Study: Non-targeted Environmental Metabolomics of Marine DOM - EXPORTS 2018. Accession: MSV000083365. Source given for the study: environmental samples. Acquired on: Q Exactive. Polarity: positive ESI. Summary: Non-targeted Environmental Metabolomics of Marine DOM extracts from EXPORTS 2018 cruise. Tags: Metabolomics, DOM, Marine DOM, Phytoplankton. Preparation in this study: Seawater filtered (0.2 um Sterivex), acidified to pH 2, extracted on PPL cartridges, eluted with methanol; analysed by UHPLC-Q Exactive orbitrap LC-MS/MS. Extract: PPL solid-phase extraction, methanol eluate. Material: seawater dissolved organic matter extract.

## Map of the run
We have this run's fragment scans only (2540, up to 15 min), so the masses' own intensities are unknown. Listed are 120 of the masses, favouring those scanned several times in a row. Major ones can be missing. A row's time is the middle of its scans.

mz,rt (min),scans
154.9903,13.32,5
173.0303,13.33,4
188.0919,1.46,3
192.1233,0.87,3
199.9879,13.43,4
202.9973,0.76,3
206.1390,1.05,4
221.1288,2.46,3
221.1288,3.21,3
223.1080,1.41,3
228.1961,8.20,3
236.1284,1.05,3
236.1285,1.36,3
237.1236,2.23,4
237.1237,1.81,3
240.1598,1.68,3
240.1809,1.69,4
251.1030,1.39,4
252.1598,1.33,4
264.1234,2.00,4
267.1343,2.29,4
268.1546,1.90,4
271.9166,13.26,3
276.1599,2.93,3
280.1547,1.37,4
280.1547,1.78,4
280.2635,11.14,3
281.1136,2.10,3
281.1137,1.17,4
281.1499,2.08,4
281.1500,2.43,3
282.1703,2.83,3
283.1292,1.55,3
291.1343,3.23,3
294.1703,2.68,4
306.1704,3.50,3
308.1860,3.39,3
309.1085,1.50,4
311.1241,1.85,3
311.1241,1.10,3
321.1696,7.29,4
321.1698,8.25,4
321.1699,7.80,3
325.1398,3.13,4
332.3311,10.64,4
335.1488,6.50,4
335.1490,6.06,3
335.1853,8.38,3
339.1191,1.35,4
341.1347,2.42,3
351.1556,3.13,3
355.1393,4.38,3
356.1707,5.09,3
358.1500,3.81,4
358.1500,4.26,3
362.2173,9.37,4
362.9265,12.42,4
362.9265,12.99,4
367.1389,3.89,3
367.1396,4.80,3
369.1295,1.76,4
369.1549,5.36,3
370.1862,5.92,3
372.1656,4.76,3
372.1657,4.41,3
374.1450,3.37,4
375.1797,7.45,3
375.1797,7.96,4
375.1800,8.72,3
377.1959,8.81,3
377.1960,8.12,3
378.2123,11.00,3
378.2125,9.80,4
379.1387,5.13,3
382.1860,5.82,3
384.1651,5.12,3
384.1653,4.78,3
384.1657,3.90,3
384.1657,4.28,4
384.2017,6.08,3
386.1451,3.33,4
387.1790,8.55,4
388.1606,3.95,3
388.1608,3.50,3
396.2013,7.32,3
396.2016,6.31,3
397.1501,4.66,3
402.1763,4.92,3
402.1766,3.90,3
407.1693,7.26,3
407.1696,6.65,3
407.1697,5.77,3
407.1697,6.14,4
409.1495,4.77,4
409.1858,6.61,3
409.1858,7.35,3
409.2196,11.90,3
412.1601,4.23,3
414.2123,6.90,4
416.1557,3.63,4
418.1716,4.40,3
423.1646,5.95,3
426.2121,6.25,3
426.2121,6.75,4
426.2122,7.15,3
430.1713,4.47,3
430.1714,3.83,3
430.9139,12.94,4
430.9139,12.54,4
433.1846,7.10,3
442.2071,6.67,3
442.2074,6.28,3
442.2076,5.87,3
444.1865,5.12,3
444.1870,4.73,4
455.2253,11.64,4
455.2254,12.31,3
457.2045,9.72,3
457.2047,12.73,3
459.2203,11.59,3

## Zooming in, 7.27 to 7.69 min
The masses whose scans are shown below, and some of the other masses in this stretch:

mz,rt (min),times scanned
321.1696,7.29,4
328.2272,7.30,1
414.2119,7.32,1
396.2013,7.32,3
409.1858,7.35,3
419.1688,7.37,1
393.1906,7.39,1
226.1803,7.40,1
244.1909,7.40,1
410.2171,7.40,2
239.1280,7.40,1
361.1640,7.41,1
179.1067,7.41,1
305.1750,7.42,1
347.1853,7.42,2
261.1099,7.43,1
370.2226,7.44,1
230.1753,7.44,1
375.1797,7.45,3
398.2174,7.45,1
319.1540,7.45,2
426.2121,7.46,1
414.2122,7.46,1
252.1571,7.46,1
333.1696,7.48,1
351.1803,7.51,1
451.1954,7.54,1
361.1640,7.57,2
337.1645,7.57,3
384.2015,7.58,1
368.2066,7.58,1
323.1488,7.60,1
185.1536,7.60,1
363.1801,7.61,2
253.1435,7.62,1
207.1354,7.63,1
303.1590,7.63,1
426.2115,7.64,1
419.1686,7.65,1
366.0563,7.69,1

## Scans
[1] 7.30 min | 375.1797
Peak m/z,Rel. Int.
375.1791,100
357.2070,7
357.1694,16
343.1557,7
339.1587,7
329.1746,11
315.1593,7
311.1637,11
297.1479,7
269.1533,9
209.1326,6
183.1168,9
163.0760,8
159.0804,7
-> Ion formula probably C21H27O6+. Confidence 0.86.
Peak assignments: 159.0804: C11H11O+; 163.0760: C10H11O2+; 183.1168: C14H15+ (loss of C7H12O6); 209.1326: C16H17+ (loss of C5H10O6); 269.1533: C18H21O2+ (loss of C3H6O4); 297.1479: C19H21O3+ (loss of C2H6O3); 311.1637: C20H23O3+ (loss of CH2O2 + H2O); 315.1593: C19H23O4+ (loss of C2H4O2); 329.1746: C20H25O4+ (loss of CH2O2); 339.1587: C21H23O4+ (loss of 2 H2O); 357.1694: C21H25O5+ (loss of H2O); 375.1791: C21H27O6+ precursor

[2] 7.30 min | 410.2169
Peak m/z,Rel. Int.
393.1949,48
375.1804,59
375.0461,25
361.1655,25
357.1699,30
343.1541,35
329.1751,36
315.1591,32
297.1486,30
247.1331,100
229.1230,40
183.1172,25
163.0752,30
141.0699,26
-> Ion formula probably C21H32NO7+. Confidence 0.81.
Peak assignments: 141.0699: C11H9+; 163.0752: C10H11O2+; 183.1172: C14H15+; 229.1230: C15H17O2+ (loss of C6H15NO5); 247.1331: C15H19O3+ (loss of C6H13NO4); 297.1486: C19H21O3+; 315.1591: C19H23O4+; 329.1751: C20H25O4+; 343.1541: C20H23O5+; 357.1699: C21H25O5+ (loss of 2 H2O + NH3); 361.1655: C20H25O6+; 375.1804: C21H27O6+ (loss of H2O + NH3)

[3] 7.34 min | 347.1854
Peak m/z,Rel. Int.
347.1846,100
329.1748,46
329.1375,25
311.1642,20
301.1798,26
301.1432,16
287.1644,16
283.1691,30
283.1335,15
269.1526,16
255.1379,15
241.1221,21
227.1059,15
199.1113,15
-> Ion formula C20H27O5+; adduct and structure open. Confidence 1.00.
Peak assignments: 199.1113: C14H15O+ (loss of C6H12O4); 227.1059: C15H15O2+ (loss of C5H12O3); 241.1221: C16H17O2+ (loss of C4H10O3); 255.1379: C17H19O2+ (loss of C3H8O3); 283.1335: C18H19O3+; 283.1691: C19H23O2+ (loss of CH2O2 + H2O); 287.1644: C18H23O3+ (loss of C2H4O2); 301.1432: C18H21O4+ (loss of C2H6O); 301.1798: C19H25O3+ (loss of CH2O2); 311.1642: C20H23O3+ (loss of 2 H2O); 329.1748: C20H25O4+ (loss of H2O); 347.1846: C20H27O5+ precursor

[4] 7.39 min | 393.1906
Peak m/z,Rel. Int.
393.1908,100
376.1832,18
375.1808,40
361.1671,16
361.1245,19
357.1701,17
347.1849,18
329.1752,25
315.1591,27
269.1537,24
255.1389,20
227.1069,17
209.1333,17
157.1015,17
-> C21H29O7+; most likely C21H28O7 as [M+H]+. No structure assigned. Confidence 0.73.
Peak assignments: 157.1015: C12H13+; 209.1333: C16H17+ (loss of C5H12O7); 227.1069: C15H15O2+ (loss of C6H14O5); 255.1389: C17H19O2+ (loss of C4H10O5); 269.1537: C18H21O2+ (loss of C3H8O5); 315.1591: C19H23O4+ (loss of C2H6O3); 329.1752: C20H25O4+ (loss of CH2O2 + H2O); 347.1849: C20H27O5+ (loss of CH2O2); 357.1701: C21H25O5+ (loss of 2 H2O); 375.1808: C21H27O6+ (loss of H2O); 393.1908: C21H29O7+ precursor

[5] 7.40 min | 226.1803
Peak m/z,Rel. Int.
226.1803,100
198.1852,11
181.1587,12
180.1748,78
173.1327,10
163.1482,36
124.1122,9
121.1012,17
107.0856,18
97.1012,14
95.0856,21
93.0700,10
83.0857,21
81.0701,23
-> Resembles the [M+H-H2O]+ spectrum of Brassylic acid (O=C(O)CCCCCCCCCCCC(=O)O, m/z 227.1642); the precursor differs by +HN -O. That gives C13H24NO2+. Likely change: O replaced by NH (such as acid to amide). Treat the relationship as a lead only.
Peak assignments: 81.0701: C6H9+ (loss of C7H15NO2); 83.0857: C6H11+ (loss of C7H13NO2); 93.0700: C7H9+ (loss of C6H15NO2); 95.0856: C7H11+ (loss of C6H13NO2); 97.1012: C7H13+ (loss of C6H11NO2); 107.0856: C8H11+ (loss of C5H13NO2); 121.1012: C9H13+ (loss of C4H11NO2); 124.1122: C8H14N+ (loss of C5H10O2); 163.1482: C12H19+ (loss of CH5NO2); 173.1327: C13H17+ (loss of 2 H2O + NH3); 180.1748: C12H22N+ (loss of CH2O2); 181.1587: C12H21O+ (loss of CH3NO); 226.1803: C13H24NO2+ precursor

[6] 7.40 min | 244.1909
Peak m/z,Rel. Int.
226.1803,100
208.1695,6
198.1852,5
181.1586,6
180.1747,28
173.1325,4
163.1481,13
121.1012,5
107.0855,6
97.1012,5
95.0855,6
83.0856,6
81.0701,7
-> C13H26NO3+; most likely C13H25NO3 as [M+H]+. No structure assigned. Confidence 0.99.
Candidates for C13H25NO3 [M+H]+, with the chance of each: 0.21 13-amino-13-oxotridecanoic acid, NC(=O)CCCCCCCCCCCC(=O)O (in silico); 0.79 other
Peak assignments: 81.0701: C6H9+ (loss of C7H17NO3); 83.0856: C6H11+ (loss of C7H15NO3); 95.0855: C7H11+ (loss of C6H15NO3); 97.1012: C7H13+ (loss of C6H13NO3); 107.0855: C8H11+; 121.1012: C9H13+; 163.1481: C12H19+; 173.1325: C13H17+; 180.1747: C12H22N+ (loss of CH2O2 + H2O); 181.1586: C12H21O+ (loss of CH5NO2); 198.1852: C12H24NO+ (loss of CH2O2); 208.1695: C13H22NO+ (loss of 2 H2O); 226.1803: C13H24NO2+ (loss of H2O)

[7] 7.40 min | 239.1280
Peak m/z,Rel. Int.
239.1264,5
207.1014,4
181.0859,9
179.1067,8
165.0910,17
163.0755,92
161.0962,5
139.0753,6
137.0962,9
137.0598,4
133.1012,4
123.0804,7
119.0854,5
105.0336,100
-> C13H19O4+; most likely C13H18O4 as [M+H]+. No structure assigned. Confidence 0.94. Likely class: Benzene and substituted derivatives.
Peak assignments: 105.0336: C7H5O+ (loss of C6H14O3); 119.0854: C9H11+ (loss of C4H8O4); 133.1012: C10H13+ (loss of C3H6O4); 137.0598: C8H9O2+ (loss of C5H10O2); 137.0962: C9H13O+ (loss of C4H6O3); 139.0753: C8H11O2+ (loss of C5H8O2); 161.0962: C11H13O+ (loss of C2H6O3); 163.0755: C10H11O2+ (loss of C3H8O2); 165.0910: C10H13O2+ (loss of C3H6O2); 179.1067: C11H15O2+ (loss of C2H4O2); 181.0859: C10H13O3+ (loss of C3H6O); 207.1014: C12H15O3+ (loss of CH4O); 239.1264: C13H19O4+ precursor

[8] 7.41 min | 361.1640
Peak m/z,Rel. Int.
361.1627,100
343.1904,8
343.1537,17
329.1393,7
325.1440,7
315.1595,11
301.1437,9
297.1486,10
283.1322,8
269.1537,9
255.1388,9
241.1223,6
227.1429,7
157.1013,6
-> Ion formula C20H25O6+; adduct and structure open. Confidence 1.00.
Peak assignments: 157.1013: C12H13+; 227.1429: C16H19O+ (loss of C4H6O5); 241.1223: C16H17O2+ (loss of C4H8O4); 255.1388: C17H19O2+ (loss of C3H6O4); 269.1537: C18H21O2+ (loss of C2H4O4); 283.1322: C18H19O3+ (loss of C2H6O3); 297.1486: C19H21O3+ (loss of CH2O2 + H2O); 301.1437: C18H21O4+ (loss of C2H4O2); 315.1595: C19H23O4+ (loss of CH2O2); 325.1440: C20H21O4+ (loss of 2 H2O); 329.1393: C19H21O5+ (loss of CH4O); 343.1537: C20H23O5+ (loss of H2O); 361.1627: C20H25O6+ precursor

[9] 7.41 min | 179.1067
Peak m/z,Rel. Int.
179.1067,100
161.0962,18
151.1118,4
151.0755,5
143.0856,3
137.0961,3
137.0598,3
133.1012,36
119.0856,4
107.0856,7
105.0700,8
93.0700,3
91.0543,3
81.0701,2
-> Ion formula C11H15O2+; adduct and structure open. Confidence 1.00.
Peak assignments: 81.0701: C6H9+ (loss of C5H6O2); 91.0543: C7H7+ (loss of C4H8O2); 93.0700: C7H9+ (loss of C4H6O2); 105.0700: C8H9+ (loss of C3H6O2); 107.0856: C8H11+ (loss of C3H4O2); 119.0856: C9H11+ (loss of C2H4O2); 133.1012: C10H13+ (loss of CH2O2); 137.0598: C8H9O2+ (loss of C3H6); 137.0961: C9H13O+ (loss of C2H2O); 143.0856: C11H11+ (loss of 2 H2O); 151.0755: C9H11O2+ (loss of C2H4); 151.1118: C10H15O+ (loss of CO); 161.0962: C11H13O+ (loss of H2O); 179.1067: C11H15O2+ precursor

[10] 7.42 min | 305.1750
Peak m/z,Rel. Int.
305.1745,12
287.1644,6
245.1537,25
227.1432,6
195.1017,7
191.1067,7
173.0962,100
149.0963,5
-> Ion formula C18H25O4+; adduct and structure open. Confidence 1.00.
Peak assignments: 149.0963: C10H13O+ (loss of C8H12O3); 173.0962: C12H13O+ (loss of C6H12O3); 191.1067: C12H15O2+ (loss of C6H10O2); 195.1017: C11H15O3+ (loss of C7H10O); 227.1432: C16H19O+ (loss of C2H6O3); 245.1537: C16H21O2+ (loss of C2H4O2); 287.1644: C18H23O3+ (loss of H2O); 305.1745: C18H25O4+ precursor

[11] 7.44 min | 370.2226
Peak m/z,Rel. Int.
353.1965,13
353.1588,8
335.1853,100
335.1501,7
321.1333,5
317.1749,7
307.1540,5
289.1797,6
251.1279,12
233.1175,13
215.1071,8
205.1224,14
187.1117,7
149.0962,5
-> C19H32NO6+; most likely C19H28O6 as [M+NH4]+. No structure assigned. Confidence 0.98.
Peak assignments: 149.0962: C10H13O+; 187.1117: C13H15O+; 205.1224: C13H17O2+ (loss of C6H15NO4); 251.1279: C14H19O4+ (loss of C5H13NO2); 289.1797: C18H25O3+; 307.1540: C17H23O5+; 317.1749: C19H25O4+ (loss of 2 H2O + NH3); 335.1853: C19H27O5+ (loss of H2O + NH3); 353.1965: C19H29O6+ (loss of NH3)

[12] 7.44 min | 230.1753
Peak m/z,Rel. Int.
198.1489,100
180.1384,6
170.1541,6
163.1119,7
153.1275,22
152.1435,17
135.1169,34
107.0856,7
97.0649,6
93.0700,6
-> C12H24NO3+; most likely C12H23NO3 as [M+H]+. No structure assigned. Confidence 1.00. Likely class: Fatty Acyls.
Peak assignments: 93.0700: C7H9+; 97.0649: C6H9O+ (loss of C6H15NO2); 107.0856: C8H11+; 135.1169: C10H15+; 152.1435: C10H18N+ (loss of C2H6O3); 153.1275: C10H17O+ (loss of C2H7NO2); 163.1119: C11H15O+; 170.1541: C10H20NO+ (loss of C2H4O2); 180.1384: C11H18NO+; 198.1489: C11H20NO2+ (loss of CH4O)

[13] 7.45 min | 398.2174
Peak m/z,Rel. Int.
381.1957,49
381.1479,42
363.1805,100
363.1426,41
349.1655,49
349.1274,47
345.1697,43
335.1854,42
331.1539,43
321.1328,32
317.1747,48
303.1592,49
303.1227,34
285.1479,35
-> C20H32NO7+; most likely C20H28O7 as [M+NH4]+. No structure assigned. Confidence 0.97.
Peak assignments: 285.1479: C18H21O3+; 303.1227: C17H19O5+; 303.1592: C18H23O4+; 317.1747: C19H25O4+; 321.1328: C17H21O6+; 331.1539: C19H23O5+; 335.1854: C19H27O5+ (loss of CH5NO2); 345.1697: C20H25O5+ (loss of 2 H2O + NH3); 349.1655: C19H25O6+; 363.1805: C20H27O6+ (loss of H2O + NH3)

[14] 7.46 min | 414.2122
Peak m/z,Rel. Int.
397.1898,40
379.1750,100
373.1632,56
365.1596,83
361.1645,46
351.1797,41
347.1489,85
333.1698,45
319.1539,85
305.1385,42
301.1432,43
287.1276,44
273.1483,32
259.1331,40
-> C20H32NO8+; most likely C20H28O8 as [M+NH4]+. No structure assigned. Confidence 0.96.
Peak assignments: 273.1483: C17H21O3+; 287.1276: C17H19O4+; 301.1432: C18H21O4+; 305.1385: C17H21O5+; 319.1539: C18H23O5+; 333.1698: C19H25O5+; 347.1489: C19H23O6+; 351.1797: C19H27O6+ (loss of CH5NO2); 361.1645: C20H25O6+ (loss of 2 H2O + NH3); 365.1596: C19H25O7+; 379.1750: C20H27O7+ (loss of H2O + NH3)

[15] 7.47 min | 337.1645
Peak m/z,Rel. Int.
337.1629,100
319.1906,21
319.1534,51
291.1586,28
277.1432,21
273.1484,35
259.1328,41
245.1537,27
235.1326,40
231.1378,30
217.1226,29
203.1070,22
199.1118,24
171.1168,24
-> Ion formula C18H25O6+; adduct and structure open. Confidence 1.00.
Peak assignments: 171.1168: C13H15+ (loss of C5H10O6); 199.1118: C14H15O+ (loss of C4H10O5); 203.1070: C13H15O2+ (loss of C5H10O4); 217.1226: C14H17O2+ (loss of C4H8O4); 231.1378: C15H19O2+ (loss of C3H6O4); 235.1326: C14H19O3+ (loss of C4H6O3); 245.1537: C16H21O2+ (loss of C2H4O4); 259.1328: C16H19O3+ (loss of C2H6O3); 273.1484: C17H21O3+ (loss of CH2O2 + H2O); 277.1432: C16H21O4+ (loss of C2H4O2); 291.1586: C17H23O4+ (loss of CH2O2); 319.1534: C18H23O5+ (loss of H2O); 337.1629: C18H25O6+ precursor

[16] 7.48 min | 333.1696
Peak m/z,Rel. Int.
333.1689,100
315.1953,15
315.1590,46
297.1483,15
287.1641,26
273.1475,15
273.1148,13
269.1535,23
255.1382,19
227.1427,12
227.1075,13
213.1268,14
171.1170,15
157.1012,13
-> Ion formula C19H25O5+; adduct and structure open. Confidence 1.00.
Peak assignments: 157.1012: C12H13+ (loss of C7H12O5); 171.1170: C13H15+ (loss of C6H10O5); 213.1268: C15H17O+ (loss of C4H8O4); 227.1075: C15H15O2+ (loss of C4H10O3); 227.1427: C16H19O+ (loss of C3H6O4); 255.1382: C17H19O2+ (loss of C2H6O3); 269.1535: C18H21O2+ (loss of CH2O2 + H2O); 287.1641: C18H23O3+ (loss of CH2O2); 297.1483: C19H21O3+ (loss of 2 H2O); 315.1590: C19H23O4+ (loss of H2O); 333.1689: C19H25O5+ precursor

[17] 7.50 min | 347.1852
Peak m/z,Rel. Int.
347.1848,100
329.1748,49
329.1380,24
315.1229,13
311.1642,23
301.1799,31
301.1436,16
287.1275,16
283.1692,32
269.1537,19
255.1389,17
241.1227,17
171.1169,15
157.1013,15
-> Ion formula C20H27O5+; adduct and structure open. Confidence 1.00.
Peak assignments: 157.1013: C12H13+ (loss of C8H14O5); 171.1169: C13H15+ (loss of C7H12O5); 241.1227: C16H17O2+ (loss of C4H10O3); 255.1389: C17H19O2+ (loss of C3H8O3); 269.1537: C18H21O2+ (loss of C2H6O3); 283.1692: C19H23O2+ (loss of CH2O2 + H2O); 287.1275: C17H19O4+ (loss of C3H8O); 301.1436: C18H21O4+ (loss of C2H6O); 301.1799: C19H25O3+ (loss of CH2O2); 311.1642: C20H23O3+ (loss of 2 H2O); 329.1748: C20H25O4+ (loss of H2O); 347.1848: C20H27O5+ precursor

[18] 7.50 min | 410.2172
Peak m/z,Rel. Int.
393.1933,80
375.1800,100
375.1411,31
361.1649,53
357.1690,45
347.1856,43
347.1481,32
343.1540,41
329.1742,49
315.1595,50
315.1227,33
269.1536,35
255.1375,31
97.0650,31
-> C21H32NO7+; most likely C21H28O7 as [M+NH4]+. No structure assigned. Confidence 0.95.
Peak assignments: 97.0650: C6H9O+; 269.1536: C18H21O2+; 315.1227: C18H19O5+; 315.1595: C19H23O4+; 329.1742: C20H25O4+; 343.1540: C20H23O5+; 347.1481: C19H23O6+; 347.1856: C20H27O5+ (loss of CH5NO2); 357.1690: C21H25O5+ (loss of 2 H2O + NH3); 361.1649: C20H25O6+; 375.1800: C21H27O6+ (loss of H2O + NH3)

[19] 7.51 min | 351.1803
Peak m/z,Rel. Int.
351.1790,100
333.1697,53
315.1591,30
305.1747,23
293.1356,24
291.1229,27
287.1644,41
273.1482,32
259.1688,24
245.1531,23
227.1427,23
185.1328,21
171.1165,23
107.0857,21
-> Ion formula C19H27O6+; adduct and structure open. Confidence 1.00.
Peak assignments: 107.0857: C8H11+; 171.1165: C13H15+ (loss of C6H12O6); 185.1328: C14H17+ (loss of C5H10O6); 227.1427: C16H19O+ (loss of C3H8O5); 245.1531: C16H21O2+ (loss of C3H6O4); 259.1688: C17H23O2+ (loss of C2H4O4); 273.1482: C17H21O3+ (loss of C2H6O3); 287.1644: C18H23O3+ (loss of CH2O2 + H2O); 291.1229: C16H19O5+ (loss of C3H8O); 305.1747: C18H25O4+ (loss of CH2O2); 315.1591: C19H23O4+ (loss of 2 H2O); 333.1697: C19H25O5+ (loss of H2O); 351.1790: C19H27O6+ precursor

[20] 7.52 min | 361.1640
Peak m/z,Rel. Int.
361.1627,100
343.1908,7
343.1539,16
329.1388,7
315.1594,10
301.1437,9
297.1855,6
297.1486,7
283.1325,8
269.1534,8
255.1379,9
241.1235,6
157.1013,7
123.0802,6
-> Ion formula C20H25O6+; adduct and structure open. Confidence 1.00.
Peak assignments: 157.1013: C12H13+; 255.1379: C17H19O2+ (loss of C3H6O4); 269.1534: C18H21O2+ (loss of C2H4O4); 283.1325: C18H19O3+ (loss of C2H6O3); 297.1486: C19H21O3+ (loss of CH2O2 + H2O); 301.1437: C18H21O4+ (loss of C2H4O2); 315.1594: C19H23O4+ (loss of CH2O2); 329.1388: C19H21O5+ (loss of CH4O); 343.1539: C20H23O5+ (loss of H2O); 361.1627: C20H25O6+ precursor

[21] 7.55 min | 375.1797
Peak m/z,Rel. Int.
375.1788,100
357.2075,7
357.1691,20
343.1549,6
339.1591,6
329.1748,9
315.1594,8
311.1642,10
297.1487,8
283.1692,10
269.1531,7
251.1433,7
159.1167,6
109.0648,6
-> Elutes with scan 18, and together they fit one molecule, C21H28O7, as [M+NH4]+ there and [M+H-H2O]+ here. That would make the ion C21H27O6+.
Peak assignments: 109.0648: C7H9O+; 159.1167: C12H15+; 251.1433: C18H19O+ (loss of C3H8O5); 269.1531: C18H21O2+ (loss of C3H6O4); 283.1692: C19H23O2+ (loss of C2H4O4); 297.1487: C19H21O3+ (loss of C2H6O3); 311.1642: C20H23O3+ (loss of CH2O2 + H2O); 315.1594: C19H23O4+ (loss of C2H4O2); 329.1748: C20H25O4+ (loss of CH2O2); 339.1591: C21H23O4+ (loss of 2 H2O); 343.1549: C20H23O5+ (loss of CH4O); 357.1691: C21H25O5+ (loss of H2O); 375.1788: C21H27O6+ precursor

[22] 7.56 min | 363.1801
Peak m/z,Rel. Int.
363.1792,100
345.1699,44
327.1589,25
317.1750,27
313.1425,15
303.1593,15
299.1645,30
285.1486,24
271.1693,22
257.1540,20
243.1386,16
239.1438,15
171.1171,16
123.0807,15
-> C20H27O6+; most likely C20H26O6 as [M+H]+. No structure assigned. Confidence 0.91.
Peak assignments: 171.1171: C13H15+ (loss of C7H12O6); 239.1438: C17H19O+ (loss of C3H8O5); 243.1386: C16H19O2+ (loss of C4H8O4); 257.1540: C17H21O2+ (loss of C3H6O4); 271.1693: C18H23O2+ (loss of C2H4O4); 285.1486: C18H21O3+ (loss of C2H6O3); 299.1645: C19H23O3+ (loss of CH2O2 + H2O); 303.1593: C18H23O4+ (loss of C2H4O2); 313.1425: C19H21O4+; 317.1750: C19H25O4+ (loss of CH2O2); 327.1589: C20H23O4+ (loss of 2 H2O); 345.1699: C20H25O5+ (loss of H2O); 363.1792: C20H27O6+ precursor

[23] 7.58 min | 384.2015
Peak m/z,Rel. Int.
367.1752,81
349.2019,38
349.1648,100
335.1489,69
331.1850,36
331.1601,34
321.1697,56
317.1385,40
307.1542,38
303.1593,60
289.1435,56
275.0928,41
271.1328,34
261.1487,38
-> C19H30NO7+; most likely C19H26O7 as [M+NH4]+. No structure assigned. Confidence 0.97.
Peak assignments: 261.1487: C16H21O3+ (loss of C3H9NO4); 271.1328: C17H19O3+; 289.1435: C17H21O4+; 303.1593: C18H23O4+; 307.1542: C17H23O5+ (loss of C2H7NO2); 317.1385: C18H21O5+; 321.1697: C18H25O5+ (loss of CH5NO2); 335.1489: C18H23O6+; 349.1648: C19H25O6+ (loss of H2O + NH3); 367.1752: C19H27O7+ (loss of NH3)

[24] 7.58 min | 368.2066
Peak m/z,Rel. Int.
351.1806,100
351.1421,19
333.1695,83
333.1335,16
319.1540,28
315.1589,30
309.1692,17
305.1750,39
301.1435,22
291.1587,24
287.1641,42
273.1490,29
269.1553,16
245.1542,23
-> C19H30NO6+; most likely C19H26O6 as [M+NH4]+. No structure assigned. Confidence 0.96.
Peak assignments: 245.1542: C16H21O2+ (loss of C3H9NO4); 273.1490: C17H21O3+; 287.1641: C18H23O3+; 291.1587: C17H23O4+ (loss of C2H7NO2); 301.1435: C18H21O4+; 305.1750: C18H25O4+ (loss of CH5NO2); 309.1692: C17H25O5+ (loss of C2H5NO); 315.1589: C19H23O4+ (loss of 2 H2O + NH3); 319.1540: C18H23O5+; 333.1695: C19H25O5+ (loss of H2O + NH3); 351.1806: C19H27O6+ (loss of NH3)

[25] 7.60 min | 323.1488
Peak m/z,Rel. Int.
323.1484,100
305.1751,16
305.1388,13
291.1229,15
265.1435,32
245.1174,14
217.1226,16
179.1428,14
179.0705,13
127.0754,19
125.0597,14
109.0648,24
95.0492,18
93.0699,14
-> C17H23O6+; most likely C17H22O6 as [M+H]+. No structure assigned. Confidence 0.82.
Peak assignments: 93.0699: C7H9+; 95.0492: C6H7O+; 109.0648: C7H9O+; 125.0597: C7H9O2+ (loss of C10H14O4); 127.0754: C7H11O2+ (loss of C10H12O4); 179.0705: C10H11O3+ (loss of C7H12O3); 179.1428: C12H19O+ (loss of C5H4O5); 217.1226: C14H17O2+ (loss of C3H6O4); 245.1174: C15H17O3+ (loss of C2H6O3); 265.1435: C15H21O4+ (loss of C2H2O2); 291.1229: C16H19O5+ (loss of CH4O); 305.1388: C17H21O5+ (loss of H2O); 323.1484: C17H23O6+ precursor

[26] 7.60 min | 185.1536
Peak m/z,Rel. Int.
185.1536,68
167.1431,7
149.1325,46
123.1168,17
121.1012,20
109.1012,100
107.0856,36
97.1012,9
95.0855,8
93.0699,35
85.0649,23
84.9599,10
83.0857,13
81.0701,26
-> C11H21O2+; most likely C11H20O2 as [M+H]+. No structure assigned. Confidence 0.91.
Peak assignments: 81.0701: C6H9+ (loss of C5H12O2); 83.0857: C6H11+ (loss of C5H10O2); 85.0649: C5H9O+ (loss of C6H12O); 93.0699: C7H9+; 95.0855: C7H11+ (loss of C4H10O2); 97.1012: C7H13+ (loss of C4H8O2); 107.0856: C8H11+; 109.1012: C8H13+ (loss of C3H8O2); 121.1012: C9H13+; 123.1168: C9H15+ (loss of C2H6O2); 149.1325: C11H17+ (loss of 2 H2O); 167.1431: C11H19O+ (loss of H2O); 185.1536: C11H21O2+ precursor

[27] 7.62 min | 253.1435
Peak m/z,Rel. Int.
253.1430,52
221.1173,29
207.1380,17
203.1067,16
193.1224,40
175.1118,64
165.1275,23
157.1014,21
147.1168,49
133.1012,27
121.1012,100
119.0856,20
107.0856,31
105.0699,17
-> C14H21O4+; most likely C14H20O4 as [M+H]+. No structure assigned. Confidence 0.86.
Peak assignments: 105.0699: C8H9+ (loss of C6H12O4); 107.0856: C8H11+ (loss of C6H10O4); 119.0856: C9H11+ (loss of C5H10O4); 121.1012: C9H13+ (loss of C5H8O4); 133.1012: C10H13+ (loss of C4H8O4); 147.1168: C11H15+ (loss of C3H6O4); 157.1014: C12H13+; 165.1275: C11H17O+ (loss of C3H4O3); 175.1118: C12H15O+ (loss of C2H6O3); 193.1224: C12H17O2+ (loss of C2H4O2); 203.1067: C13H15O2+; 207.1380: C13H19O2+ (loss of CH2O2); 221.1173: C13H17O3+ (loss of CH4O); 253.1430: C14H21O4+ precursor

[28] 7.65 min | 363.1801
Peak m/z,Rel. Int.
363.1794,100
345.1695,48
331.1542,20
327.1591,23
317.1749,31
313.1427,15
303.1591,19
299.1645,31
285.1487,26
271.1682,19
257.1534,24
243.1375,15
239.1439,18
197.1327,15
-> Ion formula C20H27O6+; adduct and structure open. Confidence 1.00.
Peak assignments: 197.1327: C15H17+ (loss of C5H10O6); 239.1439: C17H19O+ (loss of C3H8O5); 243.1375: C16H19O2+ (loss of C4H8O4); 257.1534: C17H21O2+ (loss of C3H6O4); 285.1487: C18H21O3+ (loss of C2H6O3); 299.1645: C19H23O3+ (loss of CH2O2 + H2O); 303.1591: C18H23O4+ (loss of C2H4O2); 313.1427: C19H21O4+; 317.1749: C19H25O4+ (loss of CH2O2); 327.1591: C20H23O4+ (loss of 2 H2O); 331.1542: C19H23O5+ (loss of CH4O); 345.1695: C20H25O5+ (loss of H2O); 363.1794: C20H27O6+ precursor

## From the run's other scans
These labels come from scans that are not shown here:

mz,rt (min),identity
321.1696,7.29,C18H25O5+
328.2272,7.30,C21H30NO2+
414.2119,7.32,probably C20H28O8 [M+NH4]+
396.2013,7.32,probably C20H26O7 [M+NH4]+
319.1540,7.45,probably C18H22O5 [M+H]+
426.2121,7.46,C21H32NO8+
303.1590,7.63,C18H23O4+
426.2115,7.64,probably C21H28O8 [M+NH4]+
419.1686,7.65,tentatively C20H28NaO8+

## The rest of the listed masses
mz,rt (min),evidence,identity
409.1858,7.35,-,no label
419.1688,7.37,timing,probably [M+Na]+ of the molecule that gives 414.2119 (C20H28O8)
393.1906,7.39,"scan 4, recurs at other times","probably C21H28O7 [M+H]+ (perhaps background, or a peak's tail)"
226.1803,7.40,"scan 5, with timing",probably [M+H-H2O]+ of the molecule that gives 244.1909 (C13H25NO3)
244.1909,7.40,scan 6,probably C13H25NO3 [M+H]+
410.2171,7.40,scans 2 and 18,probably C21H28O7 [M+NH4]+
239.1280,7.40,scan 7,probably C13H18O4 [M+H]+
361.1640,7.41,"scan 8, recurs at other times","C20H25O6+ (perhaps background, or a peak's tail)"
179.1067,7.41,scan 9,C11H15O2+
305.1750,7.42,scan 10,C18H25O4+
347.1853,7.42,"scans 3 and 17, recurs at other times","C20H27O5+ (perhaps background, or a peak's tail)"
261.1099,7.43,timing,probably [M+Na]+ of the molecule that gives 239.1280 (C13H18O4)
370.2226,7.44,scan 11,probably C19H28O6 [M+NH4]+
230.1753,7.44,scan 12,probably C12H23NO3 [M+H]+
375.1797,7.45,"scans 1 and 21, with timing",probably [M+H-H2O]+ of the molecule that gives 410.2171 (C21H28O7)
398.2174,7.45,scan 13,probably C20H28O7 [M+NH4]+
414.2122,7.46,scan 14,probably C20H28O8 [M+NH4]+
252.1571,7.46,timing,probably [M+Na]+ of the molecule that gives 230.1753 (C12H23NO3)
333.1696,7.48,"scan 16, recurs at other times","C19H25O5+ (perhaps background, or a peak's tail)"
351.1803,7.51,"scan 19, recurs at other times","C19H27O6+ (perhaps background, or a peak's tail)"
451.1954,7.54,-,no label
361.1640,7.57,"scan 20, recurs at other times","C20H25O6+ (perhaps background, or a peak's tail)"
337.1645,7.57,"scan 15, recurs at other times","C18H25O6+ (perhaps background, or a peak's tail)"
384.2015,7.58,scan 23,probably C19H26O7 [M+NH4]+
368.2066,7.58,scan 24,probably C19H26O6 [M+NH4]+
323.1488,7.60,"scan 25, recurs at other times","probably C17H22O6 [M+H]+ (perhaps background, or a peak's tail)"
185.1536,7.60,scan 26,probably C11H20O2 [M+H]+
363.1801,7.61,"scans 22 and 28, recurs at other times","probably C20H26O6 [M+H]+ (perhaps background, or a peak's tail)"
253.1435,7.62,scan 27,probably C14H20O4 [M+H]+
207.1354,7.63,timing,probably [M+Na]+ of the molecule that gives 185.1536 (C11H20O2)
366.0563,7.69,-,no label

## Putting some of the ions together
- At 7.32 min, 2 masses probably come from one molecule, C20H28O8: 414.2119 [M+NH4]+ and 419.1688 [M+Na]+.
- At 7.40 min, 2 masses probably come from one molecule, C13H25NO3: 244.1909 [M+H]+ and 226.1803 [M+H-H2O]+.
- At 7.40 min, 2 masses probably come from one molecule, C21H28O7: 410.2171 [M+NH4]+ and 375.1797 [M+H-H2O]+.
- At 7.40 min, 2 masses probably come from one molecule, C13H18O4: 239.1280 [M+H]+ and 261.1099 [M+Na]+.
- At 7.44 min, 2 masses probably come from one molecule, C12H23NO3: 230.1753 [M+H]+ and 252.1571 [M+Na]+.
- At 7.60 min, 2 masses probably come from one molecule, C11H20O2: 185.1536 [M+H]+ and 207.1354 [M+Na]+.